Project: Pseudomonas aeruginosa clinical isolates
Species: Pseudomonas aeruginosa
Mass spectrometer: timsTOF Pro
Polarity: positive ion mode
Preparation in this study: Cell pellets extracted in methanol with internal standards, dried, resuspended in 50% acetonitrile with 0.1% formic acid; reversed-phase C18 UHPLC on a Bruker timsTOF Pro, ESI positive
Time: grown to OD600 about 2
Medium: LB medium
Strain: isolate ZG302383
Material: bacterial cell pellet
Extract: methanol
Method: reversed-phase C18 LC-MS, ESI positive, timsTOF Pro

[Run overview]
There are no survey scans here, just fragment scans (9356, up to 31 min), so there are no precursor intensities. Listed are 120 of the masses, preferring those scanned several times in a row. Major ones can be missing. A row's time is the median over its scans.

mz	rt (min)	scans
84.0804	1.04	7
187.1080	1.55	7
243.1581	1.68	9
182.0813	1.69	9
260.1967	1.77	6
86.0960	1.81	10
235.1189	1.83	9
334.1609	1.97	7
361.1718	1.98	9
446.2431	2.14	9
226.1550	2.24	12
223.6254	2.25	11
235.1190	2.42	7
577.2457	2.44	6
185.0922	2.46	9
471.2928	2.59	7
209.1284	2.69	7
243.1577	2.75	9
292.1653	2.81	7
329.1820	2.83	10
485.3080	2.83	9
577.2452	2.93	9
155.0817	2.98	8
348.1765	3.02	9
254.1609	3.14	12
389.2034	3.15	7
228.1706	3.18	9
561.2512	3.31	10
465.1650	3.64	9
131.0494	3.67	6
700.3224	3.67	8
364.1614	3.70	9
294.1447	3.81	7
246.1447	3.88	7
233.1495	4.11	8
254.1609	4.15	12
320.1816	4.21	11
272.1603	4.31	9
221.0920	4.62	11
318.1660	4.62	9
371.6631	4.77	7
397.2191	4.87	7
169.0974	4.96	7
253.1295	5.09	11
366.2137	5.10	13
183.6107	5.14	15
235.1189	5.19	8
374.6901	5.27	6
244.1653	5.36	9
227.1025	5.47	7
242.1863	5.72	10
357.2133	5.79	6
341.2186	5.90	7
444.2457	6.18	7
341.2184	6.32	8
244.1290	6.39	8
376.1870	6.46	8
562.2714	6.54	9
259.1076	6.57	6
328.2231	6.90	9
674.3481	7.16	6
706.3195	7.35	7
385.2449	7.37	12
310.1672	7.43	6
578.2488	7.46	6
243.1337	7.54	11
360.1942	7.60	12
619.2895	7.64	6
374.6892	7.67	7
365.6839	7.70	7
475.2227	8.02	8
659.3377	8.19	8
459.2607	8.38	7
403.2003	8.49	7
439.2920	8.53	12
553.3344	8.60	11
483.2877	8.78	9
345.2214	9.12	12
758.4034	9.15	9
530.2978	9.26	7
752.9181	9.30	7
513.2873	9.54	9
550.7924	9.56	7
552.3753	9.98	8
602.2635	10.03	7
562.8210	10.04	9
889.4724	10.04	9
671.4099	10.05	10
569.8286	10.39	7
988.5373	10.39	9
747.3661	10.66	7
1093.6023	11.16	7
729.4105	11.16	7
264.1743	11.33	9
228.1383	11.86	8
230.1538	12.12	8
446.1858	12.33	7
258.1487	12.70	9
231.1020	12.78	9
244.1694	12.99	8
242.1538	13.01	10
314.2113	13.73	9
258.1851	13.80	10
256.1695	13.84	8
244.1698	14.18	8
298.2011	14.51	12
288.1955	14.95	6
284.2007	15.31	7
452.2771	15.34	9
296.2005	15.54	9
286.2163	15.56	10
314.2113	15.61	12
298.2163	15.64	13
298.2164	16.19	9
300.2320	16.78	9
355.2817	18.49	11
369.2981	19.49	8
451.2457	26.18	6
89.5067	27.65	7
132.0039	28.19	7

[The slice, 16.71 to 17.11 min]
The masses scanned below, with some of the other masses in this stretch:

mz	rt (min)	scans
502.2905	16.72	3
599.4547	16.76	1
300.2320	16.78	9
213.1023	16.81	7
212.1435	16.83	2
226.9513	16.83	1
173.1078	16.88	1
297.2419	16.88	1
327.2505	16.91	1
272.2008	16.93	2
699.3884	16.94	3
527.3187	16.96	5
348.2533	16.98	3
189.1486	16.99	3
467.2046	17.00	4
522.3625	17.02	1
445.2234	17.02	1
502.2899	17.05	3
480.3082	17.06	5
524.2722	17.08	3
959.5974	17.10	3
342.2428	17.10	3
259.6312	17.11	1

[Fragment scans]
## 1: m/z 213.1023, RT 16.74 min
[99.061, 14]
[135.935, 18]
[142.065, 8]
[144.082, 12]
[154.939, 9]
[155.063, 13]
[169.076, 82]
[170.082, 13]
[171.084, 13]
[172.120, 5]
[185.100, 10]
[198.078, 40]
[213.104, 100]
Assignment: Tentatively Harmine, COc1ccc2c(c1)[nH]c1c(C)nccc12 or a related isomer (C13H12N2O, [M+H]+). A better scan would help confirm this.
Peak formulas, by exact mass:
213.104: precursor
198.078: C12H10N2O+•
169.076: C11H9N2+ loss of C2H4O
144.082: C10H10N+ loss of C3H3NO
142.065: C10H8N+ loss of C3H5NO
Structure candidates for C13H12N2O [M+H]+, most likely first:
Harmine, COc1ccc2c(c1)[nH]c1c(C)nccc12 (0.25)
6-Methoxyharman, COc1ccc2[nH]c3c(C)nccc3c2c1 (0.09)
7-methoxy-1-methyl-2H-pyrido[3,4-b]indole, COc1ccc2c3cc[nH]c(C)c-3nc2c1 (0.03)
something else (0.63)

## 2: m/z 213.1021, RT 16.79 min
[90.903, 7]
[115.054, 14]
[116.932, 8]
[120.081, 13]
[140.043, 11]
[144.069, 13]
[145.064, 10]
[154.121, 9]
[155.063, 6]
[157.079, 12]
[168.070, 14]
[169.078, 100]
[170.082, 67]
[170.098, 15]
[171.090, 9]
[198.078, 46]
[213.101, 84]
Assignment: The ion is C13H13N2O+. A better scan would help confirm this.

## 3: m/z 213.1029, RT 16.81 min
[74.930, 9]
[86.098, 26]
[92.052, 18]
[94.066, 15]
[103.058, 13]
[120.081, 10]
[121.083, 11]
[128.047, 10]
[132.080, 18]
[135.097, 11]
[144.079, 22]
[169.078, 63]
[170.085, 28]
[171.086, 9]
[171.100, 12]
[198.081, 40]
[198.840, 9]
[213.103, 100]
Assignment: The ion is C13H13N2O+. A better scan would help confirm this.

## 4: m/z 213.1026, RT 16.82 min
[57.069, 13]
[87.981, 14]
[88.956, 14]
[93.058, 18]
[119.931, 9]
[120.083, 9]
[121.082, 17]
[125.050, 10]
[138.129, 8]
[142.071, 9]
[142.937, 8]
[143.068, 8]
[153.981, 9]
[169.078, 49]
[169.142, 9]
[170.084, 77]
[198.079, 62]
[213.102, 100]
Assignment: C13H13N2O+; most likely C13H12N2O as [M+H]+. No structure assigned.

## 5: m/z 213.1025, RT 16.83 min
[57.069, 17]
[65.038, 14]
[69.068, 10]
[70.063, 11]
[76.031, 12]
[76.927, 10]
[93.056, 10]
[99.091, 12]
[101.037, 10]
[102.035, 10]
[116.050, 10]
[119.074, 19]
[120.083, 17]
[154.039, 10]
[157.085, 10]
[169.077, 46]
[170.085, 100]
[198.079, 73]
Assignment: Tentatively Harmine, COc1ccc2c(c1)[nH]c1c(C)nccc12 or a related isomer (C13H12N2O, [M+H]+).
Peak formulas, by exact mass:
198.079: C12H10N2O+•
170.085: C11H10N2+•
169.077: C11H9N2+ loss of C2H4O
119.074: C8H9N+•
116.050: C8H6N+ loss of C5H7NO
102.035: C7H4N+ loss of C6H9NO
76.031: C6H4+•

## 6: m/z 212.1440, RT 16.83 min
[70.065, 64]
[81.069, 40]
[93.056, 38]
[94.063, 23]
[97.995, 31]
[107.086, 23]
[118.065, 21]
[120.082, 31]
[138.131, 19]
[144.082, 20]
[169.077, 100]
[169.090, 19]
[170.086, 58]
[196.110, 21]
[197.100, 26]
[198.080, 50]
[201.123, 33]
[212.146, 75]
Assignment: Losses from the precursor: C5H8 to 144.082. Low-mass fragments fit 120.082 C8H10N+, 118.065 C8H8N+, 107.086 C8H11+. Often a marker: 120.082 (phenylalanine immonium); isomers are possible.

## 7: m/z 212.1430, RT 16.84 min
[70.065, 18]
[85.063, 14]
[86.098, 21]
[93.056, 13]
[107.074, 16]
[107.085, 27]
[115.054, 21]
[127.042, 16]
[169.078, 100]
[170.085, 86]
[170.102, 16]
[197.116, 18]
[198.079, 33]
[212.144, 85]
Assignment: Ion formula probably C15H18N+. Some main peaks are unassigned, so the spectrum may be mixed.

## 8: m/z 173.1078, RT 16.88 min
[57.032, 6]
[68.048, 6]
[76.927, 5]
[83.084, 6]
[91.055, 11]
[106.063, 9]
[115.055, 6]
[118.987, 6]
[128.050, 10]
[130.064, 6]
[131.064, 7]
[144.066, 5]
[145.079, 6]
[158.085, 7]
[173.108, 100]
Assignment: Ion formula probably C11H13N2+. A better scan would help confirm this.

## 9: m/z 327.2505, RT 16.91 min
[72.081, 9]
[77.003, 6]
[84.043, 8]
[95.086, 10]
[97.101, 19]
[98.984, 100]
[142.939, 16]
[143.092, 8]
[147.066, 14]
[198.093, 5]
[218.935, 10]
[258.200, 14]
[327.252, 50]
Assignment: Formula candidates: C17H36NaO4+, score 0.10. Low-mass fragments fit 97.101 C7H13+, 95.086 C7H11+, 72.081 C4H10N+.

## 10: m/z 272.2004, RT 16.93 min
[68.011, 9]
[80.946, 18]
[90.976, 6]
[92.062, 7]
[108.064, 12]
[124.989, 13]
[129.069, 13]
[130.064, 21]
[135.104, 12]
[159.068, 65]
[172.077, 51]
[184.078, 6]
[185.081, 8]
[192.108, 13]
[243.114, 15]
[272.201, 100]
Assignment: [M+H]+ of C18H25NO; best candidate, uncertain: 2-Nonylquinolin-4(1h)-One, CCCCCCCCCc1cc(=O)c2ccccc2[nH]1.

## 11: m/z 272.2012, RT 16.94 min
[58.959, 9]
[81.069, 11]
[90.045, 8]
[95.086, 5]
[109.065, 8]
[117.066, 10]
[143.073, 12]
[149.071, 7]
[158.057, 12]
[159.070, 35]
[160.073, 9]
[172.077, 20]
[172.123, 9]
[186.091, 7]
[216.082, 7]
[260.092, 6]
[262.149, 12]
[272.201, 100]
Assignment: Ion formula probably C18H26NO+.

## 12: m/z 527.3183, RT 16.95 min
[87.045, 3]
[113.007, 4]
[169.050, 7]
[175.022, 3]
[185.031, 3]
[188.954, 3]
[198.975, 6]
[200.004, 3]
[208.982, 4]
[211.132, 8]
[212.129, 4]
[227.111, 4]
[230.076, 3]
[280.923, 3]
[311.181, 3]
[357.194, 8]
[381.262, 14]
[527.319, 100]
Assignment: The ion is C26H48NaO9+. A better scan would help confirm this.

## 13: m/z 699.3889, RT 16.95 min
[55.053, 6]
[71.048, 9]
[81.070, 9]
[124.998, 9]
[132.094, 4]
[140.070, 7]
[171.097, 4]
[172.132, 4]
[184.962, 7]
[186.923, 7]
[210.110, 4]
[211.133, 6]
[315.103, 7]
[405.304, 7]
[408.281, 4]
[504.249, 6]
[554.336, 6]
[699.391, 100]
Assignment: Ion formula probably C34H60NaO13+. This ion alone may not settle the call.

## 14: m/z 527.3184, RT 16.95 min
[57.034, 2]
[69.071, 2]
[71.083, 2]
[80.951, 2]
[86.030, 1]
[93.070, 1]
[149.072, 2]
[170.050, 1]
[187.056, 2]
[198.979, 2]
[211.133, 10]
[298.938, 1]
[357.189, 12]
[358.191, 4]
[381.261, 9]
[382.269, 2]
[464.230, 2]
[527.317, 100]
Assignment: Tentatively Rha-C10-C10, CCCCCCCC(CC(=O)O)OC(=O)CC(CCCCCCC)OC1OC(C)C(O)C(O)C1O or a related isomer (C26H48O9, [M+Na]+).
Peak formulas, by exact mass:
527.317: precursor
381.261: C20H38NaO5+ loss of C6H10O4
357.189: C16H30NaO7+ loss of C10H18O2
211.133: C12H19O3+
93.070: C7H9+
57.034: C3H5O+

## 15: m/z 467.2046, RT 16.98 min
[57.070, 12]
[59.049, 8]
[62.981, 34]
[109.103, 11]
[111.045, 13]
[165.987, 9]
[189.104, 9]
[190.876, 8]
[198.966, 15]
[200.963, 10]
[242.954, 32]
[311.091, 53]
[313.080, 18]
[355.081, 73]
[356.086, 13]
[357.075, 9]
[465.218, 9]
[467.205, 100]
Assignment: Ion formula probably C25H32NaO7+. A better scan would help confirm this.

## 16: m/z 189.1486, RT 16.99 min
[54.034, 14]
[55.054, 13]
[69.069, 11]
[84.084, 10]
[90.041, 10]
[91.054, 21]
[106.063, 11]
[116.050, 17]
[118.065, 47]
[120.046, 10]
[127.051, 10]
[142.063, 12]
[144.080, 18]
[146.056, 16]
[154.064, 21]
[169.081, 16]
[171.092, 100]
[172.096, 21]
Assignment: Ion formula probably C10H21O3+. A better scan would help confirm this. Some main peaks are unassigned, so the spectrum may be mixed.

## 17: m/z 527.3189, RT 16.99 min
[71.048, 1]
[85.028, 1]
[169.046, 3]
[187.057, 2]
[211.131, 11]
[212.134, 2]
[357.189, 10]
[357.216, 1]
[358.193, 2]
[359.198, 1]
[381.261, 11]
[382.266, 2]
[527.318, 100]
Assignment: [M+Na]+ of C26H48O9; probably Rha-C10-C10, CCCCCCCC(CC(=O)O)OC(=O)CC(CCCCCCC)OC1OC(C)C(O)C(O)C1O or a near isomer. Class: Fatty Acyls.
Peak formulas, by exact mass:
527.318: precursor
381.261: C20H38NaO5+ loss of C6H10O4
357.189: C16H30NaO7+ loss of C10H18O2
211.131: C10H20NaO3+
187.057: C6H12NaO5+
85.028: C4H5O2+
71.048: C4H7O+

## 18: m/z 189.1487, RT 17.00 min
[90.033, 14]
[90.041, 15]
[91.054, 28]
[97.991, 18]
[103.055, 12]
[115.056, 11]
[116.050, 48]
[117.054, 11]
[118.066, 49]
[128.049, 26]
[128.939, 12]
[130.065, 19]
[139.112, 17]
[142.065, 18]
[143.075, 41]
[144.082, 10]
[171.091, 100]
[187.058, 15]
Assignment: Ion formula probably C10H21O3+. A better scan would help confirm this.

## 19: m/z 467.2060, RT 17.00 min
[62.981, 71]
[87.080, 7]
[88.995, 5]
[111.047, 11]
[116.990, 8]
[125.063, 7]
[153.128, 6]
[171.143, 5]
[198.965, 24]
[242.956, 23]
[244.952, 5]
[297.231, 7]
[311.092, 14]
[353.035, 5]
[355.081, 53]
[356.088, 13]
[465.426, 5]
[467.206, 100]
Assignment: Ion formula probably C25H32NaO7+. A better scan would help confirm this.

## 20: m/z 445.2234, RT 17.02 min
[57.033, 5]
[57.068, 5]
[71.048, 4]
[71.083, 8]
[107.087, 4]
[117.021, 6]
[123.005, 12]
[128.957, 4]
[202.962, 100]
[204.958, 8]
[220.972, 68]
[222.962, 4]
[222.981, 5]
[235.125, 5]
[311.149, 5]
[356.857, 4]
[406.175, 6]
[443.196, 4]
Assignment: [M+Na]+ of C20H38O7S; best candidate, uncertain: Docusate, CCCCC(CC)COC(=O)CC(C(=O)OCC(CC)CCCC)S(=O)(=O)O. A better scan would help confirm this.
Peak formulas, by exact mass:
220.972: C4H6NaO7S+
202.962: C4H4NaO6S+
123.005: C4H4NaO3+
57.033: C3H5O+
Structure candidates for C20H38O7S [M+Na]+, most likely first:
Docusate, CCCCC(CC)COC(=O)CC(C(=O)OCC(CC)CCCC)S(=O)(=O)O (0.52)
CCC(C)CCC(C)OC(=O)CC(C(=O)OC(C)CCC(C)CC)S(=O)(=O)O (0.04)
something else (0.44)

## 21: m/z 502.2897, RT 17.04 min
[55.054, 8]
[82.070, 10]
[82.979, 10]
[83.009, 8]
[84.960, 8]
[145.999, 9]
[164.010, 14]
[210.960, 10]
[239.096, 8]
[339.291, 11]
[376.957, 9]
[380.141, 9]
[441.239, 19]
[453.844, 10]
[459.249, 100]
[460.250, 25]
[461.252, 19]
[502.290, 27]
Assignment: Likely the lipid LPE 18:1 (C23H46NO7P, [M+Na]+).
Peak formulas, by exact mass:
502.290: precursor
459.249: C21H41NaO7P+ loss of C2H5N
441.239: C21H39NaO6P+ loss of C2H7NO
339.291: C21H39O3+ loss of C2H7NNaO4P
145.999: C4H5NO3P+
55.054: C4H7+

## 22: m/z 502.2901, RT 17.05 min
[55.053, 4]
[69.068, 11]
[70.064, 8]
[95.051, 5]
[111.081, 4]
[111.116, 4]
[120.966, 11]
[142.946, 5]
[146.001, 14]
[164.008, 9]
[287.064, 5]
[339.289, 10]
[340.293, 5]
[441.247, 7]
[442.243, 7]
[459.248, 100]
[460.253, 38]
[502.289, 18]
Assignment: A weak lead: LPE 18:1, C23H46NO7P, [M+Na]+. A better scan would help confirm this.
Peak formulas, by exact mass:
502.289: precursor
459.248: C21H41NaO7P+ loss of C2H5N
164.008: C2H8NNaO4P+
146.001: C4H5NO3P+
111.116: C8H15+
111.081: C7H11O+

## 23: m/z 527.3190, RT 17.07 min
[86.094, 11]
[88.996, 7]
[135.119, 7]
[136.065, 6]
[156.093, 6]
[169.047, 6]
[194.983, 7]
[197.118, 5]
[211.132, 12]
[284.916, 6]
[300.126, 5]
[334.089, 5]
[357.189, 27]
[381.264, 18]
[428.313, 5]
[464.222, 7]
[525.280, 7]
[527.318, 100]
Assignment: [M+Na]+ of C26H48O9; probably Rha-C10-C10, CCCCCCCC(CC(=O)O)OC(=O)CC(CCCCCCC)OC1OC(C)C(O)C(O)C1O or a near isomer.

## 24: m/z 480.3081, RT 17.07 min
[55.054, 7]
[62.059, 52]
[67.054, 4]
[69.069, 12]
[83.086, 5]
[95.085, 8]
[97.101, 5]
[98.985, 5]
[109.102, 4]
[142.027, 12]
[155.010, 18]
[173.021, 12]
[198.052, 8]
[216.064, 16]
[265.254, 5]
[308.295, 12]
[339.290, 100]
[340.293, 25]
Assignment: Appears at about the same time as scan 21, and the two masses fit one molecule, C23H46NO7P, as [M+Na]+ there and [M+H]+ here. [M+H]+ of LPE 18:1, C23H46NO7P (rule-based lipid annotation).
Peak formulas, by exact mass:
339.290: C21H39O3+ loss of C2H8NO4P
308.295: C20H38NO+ loss of C3H9O6P
265.254: C18H33O+
216.064: C5H15NO6P+
198.052: C5H13NO5P+
173.021: C3H10O6P+
155.010: C3H8O5P+
142.027: C2H9NO4P+
109.102: C8H13+
98.985: H4O4P+
97.101: C7H13+
95.085: C7H11+
83.086: C6H11+
69.069: C5H9+
67.054: C5H7+
62.059: C2H8NO+
55.054: C4H7+

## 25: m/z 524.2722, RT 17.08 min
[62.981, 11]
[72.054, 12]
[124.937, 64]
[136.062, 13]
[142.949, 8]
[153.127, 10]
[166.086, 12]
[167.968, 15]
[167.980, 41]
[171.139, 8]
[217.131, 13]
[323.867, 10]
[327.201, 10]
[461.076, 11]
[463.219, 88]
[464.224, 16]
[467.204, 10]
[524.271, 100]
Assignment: Appears at about the same time as scan 21, and the two masses fit one molecule, C23H46NO7P, as [M+Na]+ there and [M+2Na-H]+ here. From this scan alone: Low-mass fragments fit 171.139 C10H19O2+, 136.062 C5H6N5+.

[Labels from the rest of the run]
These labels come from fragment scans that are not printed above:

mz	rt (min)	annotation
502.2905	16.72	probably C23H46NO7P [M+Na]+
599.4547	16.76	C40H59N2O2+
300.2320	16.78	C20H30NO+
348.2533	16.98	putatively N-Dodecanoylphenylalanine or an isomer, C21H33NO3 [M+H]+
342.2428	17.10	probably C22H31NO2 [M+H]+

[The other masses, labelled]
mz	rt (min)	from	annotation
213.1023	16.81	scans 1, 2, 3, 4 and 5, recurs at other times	tentatively Harmine or an isomer, C13H12N2O [M+H]+ (perhaps background, or a peak's tail)
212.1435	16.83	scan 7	tentatively C15H18N+ (the spectrum may be mixed)
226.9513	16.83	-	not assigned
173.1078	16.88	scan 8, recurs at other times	tentatively C11H13N2+ (perhaps background, or a peak's tail)
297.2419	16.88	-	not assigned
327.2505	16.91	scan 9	not assigned
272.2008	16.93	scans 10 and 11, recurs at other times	tentatively 2-Nonylquinolin-4(1h)-One, C18H25NO [M+H]+ (perhaps background, or a peak's tail)
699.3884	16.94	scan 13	tentatively C34H60NaO13+
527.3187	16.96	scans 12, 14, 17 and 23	likely Rha-C10-C10 or an isomer, C26H48O9 [M+Na]+
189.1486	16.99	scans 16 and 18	tentatively C10H21O3+ (the spectrum may be mixed)
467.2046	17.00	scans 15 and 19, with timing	tentatively C25H32NaO7+, though it may just be [M+2Na-H]+ of the molecule that gives 445.2234 (tentatively Docusate), usually a lab contaminant
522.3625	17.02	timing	probably [M+NH4]+ of the molecule that gives 527.3187 (likely Rha-C10-C10 or an isomer)
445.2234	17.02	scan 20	tentatively Docusate, C20H38O7S [M+Na]+, usually a lab contaminant
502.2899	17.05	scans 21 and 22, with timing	probably [M+Na]+ of the molecule that gives 480.3082 (LPE 18:1)
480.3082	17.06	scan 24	LPE 18:1, C23H46NO7P [M+H]+
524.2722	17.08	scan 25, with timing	probably [M+2Na-H]+ of the molecule that gives 480.3082 (LPE 18:1)
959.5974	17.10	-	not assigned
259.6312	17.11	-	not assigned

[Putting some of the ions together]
- At 16.96 min, 2 masses probably come from one molecule, likely Rha-C10-C10 or an isomer (C26H48O9): 527.3187 [M+Na]+ and 522.3625 [M+NH4]+.
- At 17.06 min, 3 masses probably come from one molecule, LPE 18:1 (C23H46NO7P): 480.3082 [M+H]+, 502.2899 [M+Na]+ and 524.2722 [M+2Na-H]+.